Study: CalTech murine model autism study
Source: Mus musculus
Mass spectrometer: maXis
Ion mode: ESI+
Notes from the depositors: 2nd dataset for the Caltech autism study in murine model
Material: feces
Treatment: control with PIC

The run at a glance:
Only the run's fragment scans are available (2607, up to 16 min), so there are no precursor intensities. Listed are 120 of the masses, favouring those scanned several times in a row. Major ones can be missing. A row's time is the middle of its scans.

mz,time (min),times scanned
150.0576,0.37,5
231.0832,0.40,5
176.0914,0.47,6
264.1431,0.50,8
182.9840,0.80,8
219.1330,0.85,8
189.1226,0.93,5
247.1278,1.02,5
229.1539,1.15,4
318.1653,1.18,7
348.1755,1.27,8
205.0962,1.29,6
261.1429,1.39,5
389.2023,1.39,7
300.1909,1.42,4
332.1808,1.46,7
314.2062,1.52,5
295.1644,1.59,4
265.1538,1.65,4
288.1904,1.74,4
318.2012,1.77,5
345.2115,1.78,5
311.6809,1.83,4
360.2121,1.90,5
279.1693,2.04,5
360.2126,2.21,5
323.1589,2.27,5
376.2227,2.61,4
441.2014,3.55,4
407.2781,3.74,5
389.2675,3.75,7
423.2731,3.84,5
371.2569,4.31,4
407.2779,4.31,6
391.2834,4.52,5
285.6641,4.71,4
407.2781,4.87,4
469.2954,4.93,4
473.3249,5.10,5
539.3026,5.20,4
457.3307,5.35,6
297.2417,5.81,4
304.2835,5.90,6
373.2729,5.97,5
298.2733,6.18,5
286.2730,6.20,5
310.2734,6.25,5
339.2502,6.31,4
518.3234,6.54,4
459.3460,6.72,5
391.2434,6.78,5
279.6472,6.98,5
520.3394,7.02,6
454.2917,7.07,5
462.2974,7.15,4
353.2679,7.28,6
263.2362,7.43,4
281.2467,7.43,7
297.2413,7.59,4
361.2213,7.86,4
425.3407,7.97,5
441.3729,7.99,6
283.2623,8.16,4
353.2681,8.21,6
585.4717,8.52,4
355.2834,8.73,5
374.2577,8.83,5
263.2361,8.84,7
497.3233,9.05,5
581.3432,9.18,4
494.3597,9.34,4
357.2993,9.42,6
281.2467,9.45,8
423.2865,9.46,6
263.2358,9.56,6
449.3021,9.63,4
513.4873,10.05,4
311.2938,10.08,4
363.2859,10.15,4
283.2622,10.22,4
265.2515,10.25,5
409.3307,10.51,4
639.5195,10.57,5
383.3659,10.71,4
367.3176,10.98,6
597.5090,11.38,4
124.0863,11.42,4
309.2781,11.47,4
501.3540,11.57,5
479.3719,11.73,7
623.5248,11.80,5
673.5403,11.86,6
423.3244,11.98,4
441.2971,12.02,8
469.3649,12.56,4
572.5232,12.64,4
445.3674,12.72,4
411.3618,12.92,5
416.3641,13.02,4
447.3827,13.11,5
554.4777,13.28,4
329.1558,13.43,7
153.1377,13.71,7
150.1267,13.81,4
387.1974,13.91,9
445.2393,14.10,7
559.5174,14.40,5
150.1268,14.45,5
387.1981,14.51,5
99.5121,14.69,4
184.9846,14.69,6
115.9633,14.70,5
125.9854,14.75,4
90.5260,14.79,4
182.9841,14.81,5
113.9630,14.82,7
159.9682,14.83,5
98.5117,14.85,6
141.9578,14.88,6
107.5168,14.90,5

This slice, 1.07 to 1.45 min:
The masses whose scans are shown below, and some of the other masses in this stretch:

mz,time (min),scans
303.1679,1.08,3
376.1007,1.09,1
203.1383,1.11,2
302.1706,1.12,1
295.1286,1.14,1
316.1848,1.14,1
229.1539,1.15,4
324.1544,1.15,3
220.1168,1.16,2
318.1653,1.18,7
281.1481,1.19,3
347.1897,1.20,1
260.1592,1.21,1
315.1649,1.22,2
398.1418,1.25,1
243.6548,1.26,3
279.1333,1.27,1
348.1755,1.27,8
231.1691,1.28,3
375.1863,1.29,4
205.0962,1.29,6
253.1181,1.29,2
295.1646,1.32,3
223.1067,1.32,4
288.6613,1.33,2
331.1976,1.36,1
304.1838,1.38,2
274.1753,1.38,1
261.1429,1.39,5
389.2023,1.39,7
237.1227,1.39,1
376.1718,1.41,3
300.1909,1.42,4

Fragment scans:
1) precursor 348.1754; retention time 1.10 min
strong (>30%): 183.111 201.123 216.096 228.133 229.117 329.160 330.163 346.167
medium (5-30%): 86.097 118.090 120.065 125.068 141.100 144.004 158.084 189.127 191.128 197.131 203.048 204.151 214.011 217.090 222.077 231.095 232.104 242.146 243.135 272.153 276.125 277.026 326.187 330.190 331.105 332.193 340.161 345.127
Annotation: Best ion formula, uncertain: C14H26N3O7+.

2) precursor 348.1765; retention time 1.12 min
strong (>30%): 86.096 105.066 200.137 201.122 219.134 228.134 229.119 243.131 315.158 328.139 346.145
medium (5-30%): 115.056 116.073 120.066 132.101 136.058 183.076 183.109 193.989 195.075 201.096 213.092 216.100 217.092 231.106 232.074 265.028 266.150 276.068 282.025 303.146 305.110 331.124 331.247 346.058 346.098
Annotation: Best ion formula, uncertain: C14H26N3O7+. This scan alone may not settle the call.

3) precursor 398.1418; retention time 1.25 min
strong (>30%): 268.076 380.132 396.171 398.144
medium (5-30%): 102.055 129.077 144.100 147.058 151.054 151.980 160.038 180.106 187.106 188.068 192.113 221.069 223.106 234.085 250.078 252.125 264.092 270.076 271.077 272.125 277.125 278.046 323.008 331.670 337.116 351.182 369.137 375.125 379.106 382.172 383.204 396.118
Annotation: Precursor loses H2O to 380.132. By mass alone: 102.055 C4H8NO2+.

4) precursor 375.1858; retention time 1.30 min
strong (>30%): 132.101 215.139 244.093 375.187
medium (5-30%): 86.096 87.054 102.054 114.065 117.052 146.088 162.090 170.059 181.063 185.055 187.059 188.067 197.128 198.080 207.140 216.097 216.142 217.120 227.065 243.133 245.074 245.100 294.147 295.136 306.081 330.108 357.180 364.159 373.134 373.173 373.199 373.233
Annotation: Best ion formula, uncertain: C15H27N4O7+.
Possible structures for C15H26N4O7 [M+H]+ (probability): 0.14 Asn-Glu-Ile, CCC(C)C(NC(=O)C(CCC(=O)O)NC(=O)C(N)CC(N)=O)C(=O)O | 0.06 Leu-Glu-Asn, CC(C)CC(N)C(=O)NC(CCC(=O)O)C(=O)NC(CC(N)=O)C(=O)O | 0.80 not listed
Peak assignments: 86.096 = C5H12N+ | 87.054 = C3H7N2O+ | 102.054 = C4H8NO2+ | 114.065 = C4H8N3O+ | 132.101 = C6H14NO2+ | 162.090 = C10H12NO+ | 170.059 = C11H8NO+ | 181.063 = C13H9O+ | 185.055 = C7H9N2O4+ | 187.059 = C8H11O5+ | 197.128 = C10H17N2O2+ | 216.097 = C8H14N3O4+ | 227.065 = C9H11N2O5+ | 243.133 = C11H19N2O4+ | 244.093 = C11H16O6+• | 375.187 = C15H27N4O7+ precursor

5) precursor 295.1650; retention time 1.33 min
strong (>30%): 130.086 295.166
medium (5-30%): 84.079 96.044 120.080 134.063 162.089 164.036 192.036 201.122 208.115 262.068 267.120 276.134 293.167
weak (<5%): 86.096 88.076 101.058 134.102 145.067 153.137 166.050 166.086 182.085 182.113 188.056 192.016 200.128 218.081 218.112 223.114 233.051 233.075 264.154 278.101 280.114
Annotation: By mass alone: 166.086 C9H12NO2+, 130.086 C6H12NO2+, 120.080 C8H10N+, 96.044 C5H6NO+, 88.076 C4H10NO+, 86.096 C5H12N+. Possible markers: 120.080 (phenylalanine immonium).

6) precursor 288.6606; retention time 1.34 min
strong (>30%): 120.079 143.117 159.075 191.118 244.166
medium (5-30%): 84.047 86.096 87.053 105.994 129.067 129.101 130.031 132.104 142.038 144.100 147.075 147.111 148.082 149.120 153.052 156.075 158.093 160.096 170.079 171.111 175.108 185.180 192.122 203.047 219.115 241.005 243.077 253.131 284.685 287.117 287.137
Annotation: By mass alone: 86.096 C5H12N+.

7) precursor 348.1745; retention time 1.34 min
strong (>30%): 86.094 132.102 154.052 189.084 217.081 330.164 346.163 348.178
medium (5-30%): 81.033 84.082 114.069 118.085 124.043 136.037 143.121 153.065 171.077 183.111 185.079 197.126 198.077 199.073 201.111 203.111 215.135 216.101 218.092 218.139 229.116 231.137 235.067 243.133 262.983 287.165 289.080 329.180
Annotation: Precursor loses H2O to 330.164. By mass alone: 153.065 C7H9N2O2+, 132.102 C6H14NO2+, 118.085 C5H12NO2+.

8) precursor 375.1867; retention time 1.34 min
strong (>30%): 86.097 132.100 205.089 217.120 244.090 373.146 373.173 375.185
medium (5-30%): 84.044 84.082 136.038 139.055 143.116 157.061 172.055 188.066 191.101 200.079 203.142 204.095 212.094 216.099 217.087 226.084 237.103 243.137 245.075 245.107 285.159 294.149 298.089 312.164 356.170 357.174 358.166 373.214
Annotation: Precursor loses H2O to 357.174. By mass alone: 84.044 C4H6NO+. Possible markers: 84.044 (glutamate or glutamine fragment).

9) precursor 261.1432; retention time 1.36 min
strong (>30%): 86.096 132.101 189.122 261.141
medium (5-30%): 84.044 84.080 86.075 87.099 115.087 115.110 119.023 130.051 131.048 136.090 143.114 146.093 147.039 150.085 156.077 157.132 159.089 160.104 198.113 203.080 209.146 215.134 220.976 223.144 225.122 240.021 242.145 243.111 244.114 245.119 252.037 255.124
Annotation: Precursor loses C5H7NO3 to 132.101. Candidate ion formulas, none certain: C11H21N2O5+ 0.90. The first would be C11H20N2O5 as [M+H]+. Under C11H21N2O5+: fragments: 225.122 C11H17N2O3+, 189.122 C8H17N2O3+, 157.132 C8H17N2O+, 147.039 C4H7N2O4+, 132.101 C6H14NO2+, 131.048 C9H7O+, 115.110 C7H15O+, 86.096 C5H12N+, 84.080 C5H10N+, 84.044 C4H6NO+. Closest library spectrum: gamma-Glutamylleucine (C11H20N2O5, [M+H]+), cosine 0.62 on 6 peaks; too weak to name it.

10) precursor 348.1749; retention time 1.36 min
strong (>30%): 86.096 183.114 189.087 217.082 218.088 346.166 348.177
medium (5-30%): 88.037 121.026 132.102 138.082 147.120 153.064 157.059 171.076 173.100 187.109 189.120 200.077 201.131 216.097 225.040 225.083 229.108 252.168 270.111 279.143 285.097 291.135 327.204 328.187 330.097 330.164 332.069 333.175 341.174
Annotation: Best ion formula, uncertain: C14H26N3O7+.

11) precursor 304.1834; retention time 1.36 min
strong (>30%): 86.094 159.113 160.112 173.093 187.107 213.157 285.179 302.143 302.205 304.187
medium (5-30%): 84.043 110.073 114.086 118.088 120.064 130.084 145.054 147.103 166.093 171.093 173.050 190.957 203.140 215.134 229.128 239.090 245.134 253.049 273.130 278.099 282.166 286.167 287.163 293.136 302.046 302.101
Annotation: By mass alone: 84.043 C4H6NO+. Possible markers: 84.043 (glutamate or glutamine fragment).

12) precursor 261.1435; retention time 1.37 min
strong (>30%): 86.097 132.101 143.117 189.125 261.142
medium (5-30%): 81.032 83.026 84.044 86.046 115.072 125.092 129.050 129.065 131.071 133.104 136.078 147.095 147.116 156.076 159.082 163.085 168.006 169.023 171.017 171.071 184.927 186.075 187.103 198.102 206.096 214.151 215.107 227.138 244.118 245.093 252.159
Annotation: Precursor loses NH3 to 244.118, C5H7NO3 to 132.101. By mass alone: 147.116 C11H15+, 129.065 C5H9N2O2+, 84.044 C4H6NO+.

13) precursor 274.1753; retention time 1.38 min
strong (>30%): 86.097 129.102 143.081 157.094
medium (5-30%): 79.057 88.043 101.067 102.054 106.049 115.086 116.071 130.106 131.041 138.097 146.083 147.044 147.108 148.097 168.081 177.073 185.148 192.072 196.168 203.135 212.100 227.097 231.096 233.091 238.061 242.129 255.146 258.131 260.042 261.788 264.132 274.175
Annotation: Best ion formula, uncertain: C12H24N3O4+.

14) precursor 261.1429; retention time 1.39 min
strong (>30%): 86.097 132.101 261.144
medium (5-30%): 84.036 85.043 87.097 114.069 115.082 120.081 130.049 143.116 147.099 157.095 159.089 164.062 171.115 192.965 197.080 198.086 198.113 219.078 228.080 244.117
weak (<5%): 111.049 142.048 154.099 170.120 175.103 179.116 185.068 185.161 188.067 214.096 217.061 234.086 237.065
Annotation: [M+H]+ of C11H20N2O5; a weak lead is gamma-Glutamylleucine, CC(C)CC(NC(=O)CCC(N)C(=O)O)C(=O)O or something close to it.
Possible structures for C11H20N2O5 [M+H]+ (probability): 0.43 gamma-Glutamylleucine, CC(C)CC(NC(=O)CCC(N)C(=O)O)C(=O)O | 0.27 gamma-Glu-Ile, CCC(C)C(NC(=O)CCC(N)C(=O)O)C(=O)O | 0.30 not listed
Peak assignments: 86.097 = C5H12N+ | 120.081 = C8H10N+ | 130.049 = C5H8NO3+ | 132.101 = C6H14NO2+ | 142.048 = C6H8NO3+ | 179.116 = C10H15N2O+ | 197.080 = C10H13O4+ | 244.117 = C11H18NO5+ (NH3 lost) | 261.144 = C11H21N2O5+ precursor

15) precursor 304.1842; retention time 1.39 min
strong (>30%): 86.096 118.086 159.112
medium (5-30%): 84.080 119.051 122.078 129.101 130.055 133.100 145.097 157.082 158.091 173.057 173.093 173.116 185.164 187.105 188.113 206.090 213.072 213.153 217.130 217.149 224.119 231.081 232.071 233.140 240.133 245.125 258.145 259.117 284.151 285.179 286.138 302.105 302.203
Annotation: By mass alone: 159.112 C7H15N2O2+, 118.086 C5H12NO2+, 86.096 C5H12N+, 84.080 C5H10N+. Possible markers: 86.096 (leucine or isoleucine immonium), 84.080 (lysine or pipecolate immonium). Candidate ion formulas, none certain: C13H26N3O5+ 0.24.

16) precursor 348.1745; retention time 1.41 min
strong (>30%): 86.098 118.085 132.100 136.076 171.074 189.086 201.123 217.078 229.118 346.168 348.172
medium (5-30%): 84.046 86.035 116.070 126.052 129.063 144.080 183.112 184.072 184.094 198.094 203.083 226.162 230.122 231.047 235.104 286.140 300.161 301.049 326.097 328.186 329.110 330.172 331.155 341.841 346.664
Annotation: By mass alone: 144.080 C10H10N+, 116.070 C5H10NO2+.

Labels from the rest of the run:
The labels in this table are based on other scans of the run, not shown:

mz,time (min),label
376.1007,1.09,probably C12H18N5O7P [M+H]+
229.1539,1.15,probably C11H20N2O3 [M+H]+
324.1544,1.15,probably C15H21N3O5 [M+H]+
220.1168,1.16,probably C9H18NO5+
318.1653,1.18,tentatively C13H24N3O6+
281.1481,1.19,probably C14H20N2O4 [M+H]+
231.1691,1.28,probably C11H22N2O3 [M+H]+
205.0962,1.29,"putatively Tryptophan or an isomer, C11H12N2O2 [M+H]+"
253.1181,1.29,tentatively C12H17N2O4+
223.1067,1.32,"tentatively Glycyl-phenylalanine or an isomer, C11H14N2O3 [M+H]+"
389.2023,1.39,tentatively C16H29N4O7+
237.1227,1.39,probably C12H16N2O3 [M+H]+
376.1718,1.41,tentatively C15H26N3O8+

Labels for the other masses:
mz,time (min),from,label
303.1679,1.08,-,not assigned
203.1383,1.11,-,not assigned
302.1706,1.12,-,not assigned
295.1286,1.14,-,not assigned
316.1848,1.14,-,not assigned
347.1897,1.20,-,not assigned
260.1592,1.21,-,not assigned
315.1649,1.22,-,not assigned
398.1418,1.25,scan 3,not assigned
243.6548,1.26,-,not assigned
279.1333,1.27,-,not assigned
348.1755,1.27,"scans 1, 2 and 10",tentatively C14H26N3O7+
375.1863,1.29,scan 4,tentatively C15H27N4O7+
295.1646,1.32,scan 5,not assigned
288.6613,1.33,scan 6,not assigned
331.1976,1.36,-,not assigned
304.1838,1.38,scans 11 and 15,not assigned
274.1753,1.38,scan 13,tentatively C12H24N3O4+
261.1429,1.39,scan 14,"tentatively gamma-Glutamylleucine or an isomer, C11H20N2O5 [M+H]+"
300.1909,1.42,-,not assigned